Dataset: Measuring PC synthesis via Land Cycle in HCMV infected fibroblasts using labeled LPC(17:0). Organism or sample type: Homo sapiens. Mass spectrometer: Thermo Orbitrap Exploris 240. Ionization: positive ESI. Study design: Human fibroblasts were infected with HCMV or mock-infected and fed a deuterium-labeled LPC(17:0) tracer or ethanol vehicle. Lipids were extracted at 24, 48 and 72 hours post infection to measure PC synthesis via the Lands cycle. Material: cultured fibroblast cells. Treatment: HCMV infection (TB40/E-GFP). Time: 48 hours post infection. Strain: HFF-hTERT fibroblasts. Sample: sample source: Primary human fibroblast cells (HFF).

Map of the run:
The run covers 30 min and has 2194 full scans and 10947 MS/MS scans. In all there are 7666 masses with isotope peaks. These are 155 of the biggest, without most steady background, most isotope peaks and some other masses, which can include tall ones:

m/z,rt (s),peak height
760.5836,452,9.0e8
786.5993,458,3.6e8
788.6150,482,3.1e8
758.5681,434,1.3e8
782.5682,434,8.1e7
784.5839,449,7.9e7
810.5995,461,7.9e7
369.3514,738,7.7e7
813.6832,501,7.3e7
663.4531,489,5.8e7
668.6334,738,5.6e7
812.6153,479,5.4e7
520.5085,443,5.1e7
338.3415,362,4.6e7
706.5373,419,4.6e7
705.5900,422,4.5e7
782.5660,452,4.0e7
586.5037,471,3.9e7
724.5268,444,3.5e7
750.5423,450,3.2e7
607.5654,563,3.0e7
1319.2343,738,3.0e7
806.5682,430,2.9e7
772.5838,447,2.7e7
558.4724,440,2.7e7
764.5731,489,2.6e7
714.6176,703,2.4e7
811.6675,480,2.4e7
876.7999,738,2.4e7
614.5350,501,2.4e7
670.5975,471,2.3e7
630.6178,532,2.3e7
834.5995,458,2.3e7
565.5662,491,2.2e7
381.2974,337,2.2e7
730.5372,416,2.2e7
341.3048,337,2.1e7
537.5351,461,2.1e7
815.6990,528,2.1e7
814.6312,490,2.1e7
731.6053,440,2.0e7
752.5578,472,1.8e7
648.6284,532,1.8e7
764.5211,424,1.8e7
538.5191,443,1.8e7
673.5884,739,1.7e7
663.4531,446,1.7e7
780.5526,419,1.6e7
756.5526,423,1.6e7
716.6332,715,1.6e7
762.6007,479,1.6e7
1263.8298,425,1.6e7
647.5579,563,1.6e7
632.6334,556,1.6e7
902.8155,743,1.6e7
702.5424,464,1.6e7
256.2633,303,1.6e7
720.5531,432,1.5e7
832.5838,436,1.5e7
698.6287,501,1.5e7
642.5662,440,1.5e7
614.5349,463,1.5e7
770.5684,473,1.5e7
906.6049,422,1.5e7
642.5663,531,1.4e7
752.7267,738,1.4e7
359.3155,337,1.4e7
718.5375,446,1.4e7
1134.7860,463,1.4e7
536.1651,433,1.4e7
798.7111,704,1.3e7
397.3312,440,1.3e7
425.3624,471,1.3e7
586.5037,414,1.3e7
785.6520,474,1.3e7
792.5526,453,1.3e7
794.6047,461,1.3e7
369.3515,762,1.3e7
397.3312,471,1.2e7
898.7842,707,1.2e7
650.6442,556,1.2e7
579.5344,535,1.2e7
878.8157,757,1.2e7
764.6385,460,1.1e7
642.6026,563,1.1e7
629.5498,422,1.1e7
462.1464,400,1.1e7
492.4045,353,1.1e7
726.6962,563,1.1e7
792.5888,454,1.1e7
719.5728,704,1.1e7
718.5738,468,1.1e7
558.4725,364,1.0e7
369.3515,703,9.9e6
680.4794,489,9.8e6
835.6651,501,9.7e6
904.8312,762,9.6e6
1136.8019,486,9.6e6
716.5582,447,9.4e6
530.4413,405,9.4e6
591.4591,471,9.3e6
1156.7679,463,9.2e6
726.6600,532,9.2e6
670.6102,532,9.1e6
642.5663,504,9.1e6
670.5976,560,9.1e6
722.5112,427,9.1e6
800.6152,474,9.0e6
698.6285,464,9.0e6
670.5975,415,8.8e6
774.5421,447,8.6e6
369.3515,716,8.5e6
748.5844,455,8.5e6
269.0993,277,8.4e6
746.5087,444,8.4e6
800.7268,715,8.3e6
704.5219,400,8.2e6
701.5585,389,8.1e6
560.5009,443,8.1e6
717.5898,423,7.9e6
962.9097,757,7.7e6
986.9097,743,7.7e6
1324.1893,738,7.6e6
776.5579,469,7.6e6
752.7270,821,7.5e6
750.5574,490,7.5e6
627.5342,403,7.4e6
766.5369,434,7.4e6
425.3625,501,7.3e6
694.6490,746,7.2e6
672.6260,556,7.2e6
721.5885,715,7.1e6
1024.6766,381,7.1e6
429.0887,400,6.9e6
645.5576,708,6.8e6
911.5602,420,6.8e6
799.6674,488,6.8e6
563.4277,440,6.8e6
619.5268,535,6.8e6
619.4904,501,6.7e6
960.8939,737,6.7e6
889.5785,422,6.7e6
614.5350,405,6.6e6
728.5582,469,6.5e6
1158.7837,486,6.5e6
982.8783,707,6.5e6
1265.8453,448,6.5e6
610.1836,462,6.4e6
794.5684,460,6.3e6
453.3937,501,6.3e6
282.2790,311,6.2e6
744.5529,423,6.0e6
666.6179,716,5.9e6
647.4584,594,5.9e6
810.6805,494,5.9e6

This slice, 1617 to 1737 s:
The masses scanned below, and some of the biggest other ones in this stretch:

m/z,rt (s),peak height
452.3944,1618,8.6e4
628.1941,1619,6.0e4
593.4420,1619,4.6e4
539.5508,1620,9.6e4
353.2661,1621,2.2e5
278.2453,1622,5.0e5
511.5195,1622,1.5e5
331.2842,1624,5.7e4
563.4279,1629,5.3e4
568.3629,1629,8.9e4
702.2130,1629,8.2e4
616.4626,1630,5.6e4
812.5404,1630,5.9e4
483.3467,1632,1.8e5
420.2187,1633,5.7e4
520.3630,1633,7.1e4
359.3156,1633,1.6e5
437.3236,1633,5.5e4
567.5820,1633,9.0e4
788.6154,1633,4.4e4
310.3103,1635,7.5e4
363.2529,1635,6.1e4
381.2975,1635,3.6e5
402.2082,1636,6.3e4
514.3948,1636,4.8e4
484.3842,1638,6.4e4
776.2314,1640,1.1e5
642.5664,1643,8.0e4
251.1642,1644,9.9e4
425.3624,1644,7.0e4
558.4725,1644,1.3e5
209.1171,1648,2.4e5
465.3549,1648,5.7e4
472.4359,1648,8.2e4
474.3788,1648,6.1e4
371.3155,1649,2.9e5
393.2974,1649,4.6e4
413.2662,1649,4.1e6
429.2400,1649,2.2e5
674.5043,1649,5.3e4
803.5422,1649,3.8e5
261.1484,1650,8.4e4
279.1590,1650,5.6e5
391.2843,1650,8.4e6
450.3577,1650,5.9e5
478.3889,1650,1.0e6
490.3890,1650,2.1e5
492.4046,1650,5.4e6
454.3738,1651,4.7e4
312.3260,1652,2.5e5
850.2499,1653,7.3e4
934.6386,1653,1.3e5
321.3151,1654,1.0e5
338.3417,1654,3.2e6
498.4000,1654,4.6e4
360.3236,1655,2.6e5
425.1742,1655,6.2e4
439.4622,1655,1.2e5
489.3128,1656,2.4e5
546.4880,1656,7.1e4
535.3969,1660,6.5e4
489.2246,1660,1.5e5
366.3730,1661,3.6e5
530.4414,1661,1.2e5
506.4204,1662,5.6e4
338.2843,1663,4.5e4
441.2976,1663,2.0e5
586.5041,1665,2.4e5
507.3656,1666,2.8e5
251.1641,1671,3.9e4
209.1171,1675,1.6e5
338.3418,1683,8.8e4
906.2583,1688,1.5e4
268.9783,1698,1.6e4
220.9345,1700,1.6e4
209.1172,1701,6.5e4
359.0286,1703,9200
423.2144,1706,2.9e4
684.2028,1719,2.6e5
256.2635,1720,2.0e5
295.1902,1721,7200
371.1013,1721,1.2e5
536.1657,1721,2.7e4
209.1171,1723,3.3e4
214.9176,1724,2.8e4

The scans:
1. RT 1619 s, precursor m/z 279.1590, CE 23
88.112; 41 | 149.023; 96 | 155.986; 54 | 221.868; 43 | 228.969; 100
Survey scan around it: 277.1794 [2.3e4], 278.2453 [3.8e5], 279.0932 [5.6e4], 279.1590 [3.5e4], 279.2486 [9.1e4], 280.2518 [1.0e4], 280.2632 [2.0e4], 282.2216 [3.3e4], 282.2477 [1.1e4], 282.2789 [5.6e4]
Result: Tentative composition C16H23O4+. The spectrum may be mixed.

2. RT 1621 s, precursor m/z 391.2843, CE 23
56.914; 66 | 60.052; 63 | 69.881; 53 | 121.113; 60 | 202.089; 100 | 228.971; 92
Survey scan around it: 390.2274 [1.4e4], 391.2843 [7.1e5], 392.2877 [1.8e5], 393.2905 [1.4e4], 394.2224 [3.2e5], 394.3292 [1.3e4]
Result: Tentative composition C24H39O4+. This scan alone may not settle the call. Much of the strong signal is not assigned to this ion.

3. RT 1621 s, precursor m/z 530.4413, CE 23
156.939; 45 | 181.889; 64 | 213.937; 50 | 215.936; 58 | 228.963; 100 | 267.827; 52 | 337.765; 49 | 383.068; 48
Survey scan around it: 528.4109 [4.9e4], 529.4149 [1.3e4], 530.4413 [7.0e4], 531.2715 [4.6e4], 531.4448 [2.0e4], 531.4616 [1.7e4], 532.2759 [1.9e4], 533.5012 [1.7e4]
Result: Tentative composition C30H60NO6+. This scan alone may not settle the call. Much of the strong signal is not assigned to this ion.

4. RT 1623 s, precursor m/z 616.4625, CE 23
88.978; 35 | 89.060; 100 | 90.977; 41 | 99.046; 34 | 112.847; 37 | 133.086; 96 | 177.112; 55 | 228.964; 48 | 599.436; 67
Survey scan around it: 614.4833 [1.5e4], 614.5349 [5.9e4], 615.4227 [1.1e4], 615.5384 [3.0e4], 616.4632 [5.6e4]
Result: Likely formula C30H62O11 ([M+NH4]+, ion C30H66NO11+). Class: Organooxygen compounds.
Annotated peaks: m/z 89.060 C4H9O2+; m/z 133.086 C6H13O3+; m/z 177.112 C8H17O4+; m/z 599.436 C30H63O11+ loss of NH3
Candidates for C30H62O11 [M+NH4]+, with the chance of each: CCCCCCCCCCOCCOCCOCCOCCOCCOCCOCCOCCOCCOCCO, p=0.45; other, p=0.55

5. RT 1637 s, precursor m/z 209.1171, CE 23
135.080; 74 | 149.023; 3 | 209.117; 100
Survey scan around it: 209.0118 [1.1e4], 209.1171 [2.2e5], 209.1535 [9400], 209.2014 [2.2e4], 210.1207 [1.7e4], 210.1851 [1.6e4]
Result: Ion formula C12H17O3+; adduct and structure open.
Annotated peaks: m/z 135.080 C9H11O+ loss of C3H6O2; m/z 209.117 C12H17O3+ (precursor)
Candidates for C12H16O3 [M+H]+, with the chance of each: ethyl 2-(4-methoxyphenyl)propanoate, CCOC(=O)C(C)c1ccc(OC)cc1, p=0.14; other, p=0.86

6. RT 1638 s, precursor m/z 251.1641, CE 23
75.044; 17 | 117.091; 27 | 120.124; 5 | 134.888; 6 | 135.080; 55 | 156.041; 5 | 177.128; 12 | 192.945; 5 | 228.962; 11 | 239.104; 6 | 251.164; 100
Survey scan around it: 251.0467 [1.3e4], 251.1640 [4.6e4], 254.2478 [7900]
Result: Ion formula C15H23O3+; adduct and structure open.
Annotated peaks: m/z 75.044 C3H7O2+; m/z 117.091 C6H13O2+; m/z 135.080 C9H11O+; m/z 177.128 C12H17O+ loss of C3H6O2; m/z 251.164 C15H23O3+ (precursor)

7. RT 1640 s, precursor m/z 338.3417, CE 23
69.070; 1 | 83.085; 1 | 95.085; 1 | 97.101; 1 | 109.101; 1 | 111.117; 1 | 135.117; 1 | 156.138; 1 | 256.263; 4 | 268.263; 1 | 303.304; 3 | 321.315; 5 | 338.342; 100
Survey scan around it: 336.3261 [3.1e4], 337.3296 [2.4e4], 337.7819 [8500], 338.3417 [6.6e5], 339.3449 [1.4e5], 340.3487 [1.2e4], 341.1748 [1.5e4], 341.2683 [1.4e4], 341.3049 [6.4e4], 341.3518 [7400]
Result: C22H43NO, [M+H]+: FA 22:1 amide or an isomer (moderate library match).
Annotated peaks: m/z 69.070 C5H9+; m/z 83.085 C6H11+; m/z 95.085 C7H11+; m/z 97.101 C7H13+; m/z 109.101 C8H13+; m/z 111.117 C8H15+; m/z 135.117 C10H15+; m/z 256.263 C16H34NO+ loss of C6H10; m/z 303.304 C22H39+ loss of H2O + NH3; m/z 321.315 C22H41O+ loss of NH3; m/z 338.342 C22H44NO+ (precursor)

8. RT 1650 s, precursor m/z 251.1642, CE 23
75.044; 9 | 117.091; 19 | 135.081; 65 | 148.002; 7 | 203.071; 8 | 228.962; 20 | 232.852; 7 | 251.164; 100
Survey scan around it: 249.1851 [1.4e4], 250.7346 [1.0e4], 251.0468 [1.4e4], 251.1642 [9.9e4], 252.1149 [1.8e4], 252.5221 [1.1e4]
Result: Ion formula C15H23O3+; adduct and structure open.
Annotated peaks: m/z 75.044 C3H7O2+; m/z 117.091 C6H13O2+; m/z 135.081 C9H11O+; m/z 251.164 C15H23O3+ (precursor)

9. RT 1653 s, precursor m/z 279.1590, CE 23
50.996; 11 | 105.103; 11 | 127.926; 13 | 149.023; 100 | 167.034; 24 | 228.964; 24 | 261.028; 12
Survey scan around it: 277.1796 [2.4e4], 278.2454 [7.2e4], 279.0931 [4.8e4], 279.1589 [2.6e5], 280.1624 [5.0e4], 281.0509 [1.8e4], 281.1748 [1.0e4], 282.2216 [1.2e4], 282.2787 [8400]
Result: Likely formula C16H22O4 ([M+H]+, ion C16H23O4+).
Annotated peaks: m/z 149.023 C8H5O3+; m/z 167.034 C8H7O4+

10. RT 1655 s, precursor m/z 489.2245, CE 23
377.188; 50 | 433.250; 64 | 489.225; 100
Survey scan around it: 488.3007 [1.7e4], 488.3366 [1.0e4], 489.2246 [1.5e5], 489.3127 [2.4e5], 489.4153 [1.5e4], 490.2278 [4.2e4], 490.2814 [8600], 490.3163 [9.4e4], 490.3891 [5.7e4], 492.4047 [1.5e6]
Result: Formula: undetermined. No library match. The spectrum may be mixed.

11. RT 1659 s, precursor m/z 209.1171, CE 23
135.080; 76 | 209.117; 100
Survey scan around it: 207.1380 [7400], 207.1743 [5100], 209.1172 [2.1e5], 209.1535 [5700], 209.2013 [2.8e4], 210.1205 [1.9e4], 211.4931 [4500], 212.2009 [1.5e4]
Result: Ion formula C12H17O3+; adduct and structure open.
Annotated peaks: m/z 135.080 C9H11O+ loss of C3H6O2; m/z 209.117 C12H17O3+ (precursor)

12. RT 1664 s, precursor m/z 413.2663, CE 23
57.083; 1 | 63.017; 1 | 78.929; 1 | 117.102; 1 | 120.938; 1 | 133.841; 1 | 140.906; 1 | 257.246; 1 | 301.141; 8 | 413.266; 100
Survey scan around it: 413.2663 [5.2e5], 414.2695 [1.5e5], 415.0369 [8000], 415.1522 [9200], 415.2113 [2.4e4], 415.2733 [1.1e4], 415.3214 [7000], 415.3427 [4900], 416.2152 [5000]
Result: This mass peaks at the same time as that of scan 2, and together they fit one molecule, C24H38O4, as [M+H]+ there and [M+Na]+ here. [M+Na]+ of C24H38O4; a weak lead is Dioctyl Phthalate, CCCCCCCCOC(=O)c1ccccc1C(=O)OCCCCCCCC or something close to it.
Annotated peaks: m/z 301.141 C16H22NaO4+; m/z 413.266 C24H38NaO4+ (precursor)

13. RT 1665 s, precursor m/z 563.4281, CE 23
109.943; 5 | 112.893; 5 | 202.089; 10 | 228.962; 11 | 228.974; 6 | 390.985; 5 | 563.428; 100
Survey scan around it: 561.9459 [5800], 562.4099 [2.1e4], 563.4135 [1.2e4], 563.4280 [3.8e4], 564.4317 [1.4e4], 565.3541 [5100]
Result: Tentative composition C32H60NaO6+. Another ion of the same compound would help confirm this.

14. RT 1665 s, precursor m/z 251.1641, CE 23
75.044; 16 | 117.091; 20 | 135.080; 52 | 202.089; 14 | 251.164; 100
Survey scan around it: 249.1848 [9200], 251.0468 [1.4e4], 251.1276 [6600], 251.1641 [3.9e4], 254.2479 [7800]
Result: Ion formula C15H23O3+; adduct and structure open.
Annotated peaks: m/z 75.044 C3H7O2+; m/z 117.091 C6H13O2+; m/z 135.080 C9H11O+; m/z 251.164 C15H23O3+ (precursor)

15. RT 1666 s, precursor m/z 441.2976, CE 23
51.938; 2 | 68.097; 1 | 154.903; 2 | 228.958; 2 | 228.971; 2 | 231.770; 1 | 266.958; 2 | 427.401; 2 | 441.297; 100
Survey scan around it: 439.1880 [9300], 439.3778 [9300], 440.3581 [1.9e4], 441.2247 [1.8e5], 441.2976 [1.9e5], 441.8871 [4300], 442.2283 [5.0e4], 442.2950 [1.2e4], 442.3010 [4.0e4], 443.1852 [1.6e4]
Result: Tentative composition C26H42NaO4+. Another ion of the same compound would help confirm this. The spectrum may be mixed.

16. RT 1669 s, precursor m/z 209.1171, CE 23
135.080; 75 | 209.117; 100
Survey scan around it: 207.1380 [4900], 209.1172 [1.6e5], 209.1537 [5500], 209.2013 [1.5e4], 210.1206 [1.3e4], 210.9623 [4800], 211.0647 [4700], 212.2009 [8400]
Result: Ion formula C12H17O3+; adduct and structure open.
Annotated peaks: m/z 135.080 C9H11O+ loss of C3H6O2; m/z 209.117 C12H17O3+ (precursor)

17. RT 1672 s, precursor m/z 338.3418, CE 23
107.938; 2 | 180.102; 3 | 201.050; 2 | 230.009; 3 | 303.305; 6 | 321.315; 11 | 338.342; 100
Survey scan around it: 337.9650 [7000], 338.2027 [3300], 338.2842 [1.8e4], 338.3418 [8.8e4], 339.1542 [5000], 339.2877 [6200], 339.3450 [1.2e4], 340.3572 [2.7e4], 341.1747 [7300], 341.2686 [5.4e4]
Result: Ion formula C22H44NO+; adduct and structure open.
Annotated peaks: m/z 303.305 C22H39+ loss of H2O + NH3; m/z 321.315 C22H41O+ loss of NH3; m/z 338.342 C22H44NO+ (precursor)

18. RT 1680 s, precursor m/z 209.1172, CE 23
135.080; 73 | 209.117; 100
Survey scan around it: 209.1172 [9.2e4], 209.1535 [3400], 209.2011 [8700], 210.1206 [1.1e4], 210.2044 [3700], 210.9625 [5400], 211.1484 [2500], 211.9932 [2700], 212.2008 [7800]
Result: Ion formula C12H17O3+; adduct and structure open.
Annotated peaks: m/z 135.080 C9H11O+ loss of C3H6O2; m/z 209.117 C12H17O3+ (precursor)

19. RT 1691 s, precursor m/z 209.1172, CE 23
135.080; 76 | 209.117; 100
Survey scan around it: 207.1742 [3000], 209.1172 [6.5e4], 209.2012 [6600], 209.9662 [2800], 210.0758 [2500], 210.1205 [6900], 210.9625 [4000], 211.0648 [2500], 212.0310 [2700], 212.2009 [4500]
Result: Ion formula C12H17O3+; adduct and structure open.
Annotated peaks: m/z 135.080 C9H11O+ loss of C3H6O2; m/z 209.117 C12H17O3+ (precursor)

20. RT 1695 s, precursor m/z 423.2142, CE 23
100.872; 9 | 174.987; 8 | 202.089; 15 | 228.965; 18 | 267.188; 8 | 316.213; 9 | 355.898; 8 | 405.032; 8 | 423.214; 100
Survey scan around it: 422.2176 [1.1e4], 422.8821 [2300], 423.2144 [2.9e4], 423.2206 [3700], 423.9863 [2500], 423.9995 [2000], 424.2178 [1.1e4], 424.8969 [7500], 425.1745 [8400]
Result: Tentative composition C24H32NaO5+. Another ion of the same compound would help confirm this.

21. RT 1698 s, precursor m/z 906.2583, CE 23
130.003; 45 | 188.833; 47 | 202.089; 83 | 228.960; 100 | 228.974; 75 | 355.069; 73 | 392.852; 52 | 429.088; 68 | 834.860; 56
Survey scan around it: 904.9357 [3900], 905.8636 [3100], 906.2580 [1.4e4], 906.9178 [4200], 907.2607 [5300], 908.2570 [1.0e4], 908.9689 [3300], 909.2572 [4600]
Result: Reads as siloxane background ion. This scan alone may not settle the call.

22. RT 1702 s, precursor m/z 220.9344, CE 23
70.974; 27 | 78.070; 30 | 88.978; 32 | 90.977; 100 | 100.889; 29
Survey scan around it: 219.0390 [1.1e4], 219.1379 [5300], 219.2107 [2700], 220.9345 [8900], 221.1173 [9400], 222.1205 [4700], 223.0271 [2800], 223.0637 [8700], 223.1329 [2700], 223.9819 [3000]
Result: Reads as inorganic or metal-containing ion. The spectrum may be mixed.

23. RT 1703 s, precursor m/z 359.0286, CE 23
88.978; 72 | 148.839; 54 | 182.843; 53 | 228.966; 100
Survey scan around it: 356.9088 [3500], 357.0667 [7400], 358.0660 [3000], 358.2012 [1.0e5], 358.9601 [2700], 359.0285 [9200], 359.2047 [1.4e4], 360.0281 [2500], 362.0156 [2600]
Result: Reads as inorganic or metal-containing ion. The spectrum may be mixed.

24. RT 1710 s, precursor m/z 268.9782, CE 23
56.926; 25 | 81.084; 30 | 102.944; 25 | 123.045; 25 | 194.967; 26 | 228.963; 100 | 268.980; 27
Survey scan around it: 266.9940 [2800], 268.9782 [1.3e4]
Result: Reads as inorganic or metal-containing ion.

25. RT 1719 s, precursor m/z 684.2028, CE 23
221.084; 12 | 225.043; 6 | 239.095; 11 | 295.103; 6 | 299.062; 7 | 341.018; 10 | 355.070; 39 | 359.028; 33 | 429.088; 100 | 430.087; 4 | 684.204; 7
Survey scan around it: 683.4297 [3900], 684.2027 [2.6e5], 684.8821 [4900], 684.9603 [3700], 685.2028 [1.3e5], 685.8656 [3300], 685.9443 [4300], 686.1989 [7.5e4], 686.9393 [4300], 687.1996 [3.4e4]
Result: Reads as siloxane background ion.

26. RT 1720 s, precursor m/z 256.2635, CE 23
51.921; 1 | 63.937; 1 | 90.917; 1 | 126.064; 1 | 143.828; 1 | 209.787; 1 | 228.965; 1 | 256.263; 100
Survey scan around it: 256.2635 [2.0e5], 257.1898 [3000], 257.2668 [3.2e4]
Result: Tentative composition C16H34NO+. This scan alone may not settle the call.

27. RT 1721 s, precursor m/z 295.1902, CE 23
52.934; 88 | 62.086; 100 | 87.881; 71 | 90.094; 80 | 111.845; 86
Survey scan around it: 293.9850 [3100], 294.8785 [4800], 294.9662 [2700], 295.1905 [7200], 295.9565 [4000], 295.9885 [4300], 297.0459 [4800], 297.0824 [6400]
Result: Tentative composition C17H27O4+. Much of the strong signal is not assigned to this ion. The spectrum may be mixed.

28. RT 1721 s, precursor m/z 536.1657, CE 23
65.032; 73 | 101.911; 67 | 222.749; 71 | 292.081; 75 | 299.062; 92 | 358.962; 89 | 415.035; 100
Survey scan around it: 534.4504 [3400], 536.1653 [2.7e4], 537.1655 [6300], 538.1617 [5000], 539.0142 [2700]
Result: Reads as siloxane background ion. This scan alone may not settle the call.

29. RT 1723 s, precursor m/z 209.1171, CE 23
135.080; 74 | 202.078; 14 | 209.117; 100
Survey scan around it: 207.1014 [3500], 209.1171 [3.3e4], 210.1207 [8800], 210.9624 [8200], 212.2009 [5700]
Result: Tentative composition C12H17O3+.
Annotated peaks: m/z 135.080 C9H11O+ loss of C3H6O2; m/z 209.117 C12H17O3+ (precursor)
Candidates for C12H16O3 [M+H]+, with the chance of each: ethyl 2-(4-methoxyphenyl)propanoate, CCOC(=O)C(C)c1ccc(OC)cc1, p=0.11; other, p=0.89

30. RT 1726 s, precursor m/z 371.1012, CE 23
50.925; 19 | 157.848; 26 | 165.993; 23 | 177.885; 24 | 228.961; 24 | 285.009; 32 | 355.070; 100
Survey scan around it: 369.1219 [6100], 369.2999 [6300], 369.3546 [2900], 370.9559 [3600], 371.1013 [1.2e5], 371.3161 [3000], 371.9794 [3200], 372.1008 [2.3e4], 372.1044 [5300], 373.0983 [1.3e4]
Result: Reads as siloxane background ion. This scan alone may not settle the call.

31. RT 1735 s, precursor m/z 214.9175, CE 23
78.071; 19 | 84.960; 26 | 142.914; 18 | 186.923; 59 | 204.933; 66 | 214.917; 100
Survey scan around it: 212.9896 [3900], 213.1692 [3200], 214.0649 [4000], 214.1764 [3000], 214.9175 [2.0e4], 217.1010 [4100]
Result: Tentative composition C5HClNaO4S+. This scan alone may not settle the call.

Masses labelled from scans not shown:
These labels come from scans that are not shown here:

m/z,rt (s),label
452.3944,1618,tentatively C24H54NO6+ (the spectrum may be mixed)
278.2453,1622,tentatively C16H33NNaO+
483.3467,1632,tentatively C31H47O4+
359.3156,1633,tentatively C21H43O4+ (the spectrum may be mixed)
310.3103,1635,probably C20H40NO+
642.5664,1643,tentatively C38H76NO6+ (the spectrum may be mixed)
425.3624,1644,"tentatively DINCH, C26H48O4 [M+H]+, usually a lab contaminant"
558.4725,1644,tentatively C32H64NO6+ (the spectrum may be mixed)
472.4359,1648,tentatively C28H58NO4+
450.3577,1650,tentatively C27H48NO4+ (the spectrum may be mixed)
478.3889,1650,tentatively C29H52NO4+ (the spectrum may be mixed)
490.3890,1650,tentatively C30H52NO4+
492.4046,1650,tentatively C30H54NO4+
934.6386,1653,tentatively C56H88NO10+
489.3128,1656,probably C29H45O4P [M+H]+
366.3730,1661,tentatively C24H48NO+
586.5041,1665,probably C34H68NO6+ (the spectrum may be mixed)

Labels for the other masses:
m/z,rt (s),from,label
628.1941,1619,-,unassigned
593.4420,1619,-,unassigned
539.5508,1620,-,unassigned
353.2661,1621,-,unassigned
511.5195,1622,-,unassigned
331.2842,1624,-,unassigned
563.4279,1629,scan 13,tentatively C32H60NaO6+
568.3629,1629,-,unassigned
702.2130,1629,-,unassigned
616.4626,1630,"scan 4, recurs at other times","probably C30H62O11 [M+NH4]+ (perhaps background, or a peak's tail)"
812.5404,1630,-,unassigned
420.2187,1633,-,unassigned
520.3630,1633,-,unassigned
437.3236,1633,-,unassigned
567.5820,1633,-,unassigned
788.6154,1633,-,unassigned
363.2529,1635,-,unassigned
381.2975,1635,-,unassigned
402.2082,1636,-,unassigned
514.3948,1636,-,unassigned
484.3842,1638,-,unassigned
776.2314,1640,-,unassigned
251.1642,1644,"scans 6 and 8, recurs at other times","C15H23O3+ (perhaps background, or a peak's tail)"
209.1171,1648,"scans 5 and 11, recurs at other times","C12H17O3+ (perhaps background, or a peak's tail)"
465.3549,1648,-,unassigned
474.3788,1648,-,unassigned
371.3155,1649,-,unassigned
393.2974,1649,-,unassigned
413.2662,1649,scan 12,"tentatively Dioctyl Phthalate or an isomer, C24H38O4 [M+Na]+, usually a lab contaminant"
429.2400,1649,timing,"probably [M+K]+ of the molecule that gives 413.2662 (tentatively Dioctyl Phthalate or an isomer), usually a lab contaminant"
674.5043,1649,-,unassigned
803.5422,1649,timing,"probably [2M+Na]+ of the molecule that gives 413.2662 (tentatively Dioctyl Phthalate or an isomer), usually a lab contaminant"
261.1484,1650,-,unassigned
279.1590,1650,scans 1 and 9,probably C16H22O4 [M+H]+
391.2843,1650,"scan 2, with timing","probably [M+H]+ of the molecule that gives 413.2662 (tentatively Dioctyl Phthalate or an isomer), usually a lab contaminant"
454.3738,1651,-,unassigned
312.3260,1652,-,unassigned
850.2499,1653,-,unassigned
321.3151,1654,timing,"probably [M+H-NH3]+ of the molecule that gives 338.3417 (tentatively FA 22:1 amide or an isomer), usually a lab contaminant"
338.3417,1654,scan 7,"tentatively FA 22:1 amide or an isomer, C22H43NO [M+H]+, usually a lab contaminant"
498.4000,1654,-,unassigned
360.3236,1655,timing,"probably [M+Na]+ of the molecule that gives 338.3417 (tentatively FA 22:1 amide or an isomer), usually a lab contaminant"
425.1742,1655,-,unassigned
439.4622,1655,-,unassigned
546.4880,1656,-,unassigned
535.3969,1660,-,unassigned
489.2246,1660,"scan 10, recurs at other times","unassigned (perhaps background, or a peak's tail)"
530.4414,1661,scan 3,tentatively C30H60NO6+ (the spectrum may be mixed)
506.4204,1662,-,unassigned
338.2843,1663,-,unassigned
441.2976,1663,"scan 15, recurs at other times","tentatively C26H42NaO4+ (the spectrum may be mixed) (perhaps background, or a peak's tail)"
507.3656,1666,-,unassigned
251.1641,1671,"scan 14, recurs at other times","C15H23O3+ (perhaps background, or a peak's tail)"
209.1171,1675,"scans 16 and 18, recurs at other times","C12H17O3+ (perhaps background, or a peak's tail)"
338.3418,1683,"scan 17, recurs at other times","C22H44NO+ (perhaps background, or a peak's tail)"
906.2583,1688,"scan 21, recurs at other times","probably a siloxane background ion (perhaps background, or a peak's tail)"
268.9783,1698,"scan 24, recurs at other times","probably an inorganic or metal-containing ion (perhaps background, or a peak's tail)"
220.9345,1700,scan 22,probably an inorganic or metal-containing ion
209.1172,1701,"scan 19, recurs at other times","C12H17O3+ (perhaps background, or a peak's tail)"
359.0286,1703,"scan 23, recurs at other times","probably an inorganic or metal-containing ion (perhaps background, or a peak's tail)"
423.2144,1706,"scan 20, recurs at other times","tentatively C24H32NaO5+ (perhaps background, or a peak's tail)"
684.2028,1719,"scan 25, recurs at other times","probably a siloxane background ion (perhaps background, or a peak's tail)"
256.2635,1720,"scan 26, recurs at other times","tentatively C16H34NO+ (perhaps background, or a peak's tail)"
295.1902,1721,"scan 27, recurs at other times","tentatively C17H27O4+ (the spectrum may be mixed) (perhaps background, or a peak's tail)"
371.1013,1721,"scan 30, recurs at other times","probably a siloxane background ion (perhaps background, or a peak's tail)"
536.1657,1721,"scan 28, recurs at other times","probably a siloxane background ion (perhaps background, or a peak's tail)"
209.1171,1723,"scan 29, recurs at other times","tentatively C12H17O3+ (perhaps background, or a peak's tail)"
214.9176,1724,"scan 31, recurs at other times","tentatively C5HClNaO4S+ (perhaps background, or a peak's tail)"

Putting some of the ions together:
- At 1649 s, 4 masses probably come from one molecule, tentatively Dioctyl Phthalate or an isomer (C24H38O4), usually a lab contaminant: 413.2662 [M+Na]+, 391.2843 [M+H]+, 429.2400 [M+K]+ and 803.5422 [2M+Na]+.
- At 1654 s, 3 masses probably come from one molecule, tentatively FA 22:1 amide or an isomer (C22H43NO), usually a lab contaminant: 338.3417 [M+H]+, 360.3236 [M+Na]+ and 321.3151 [M+H-NH3]+.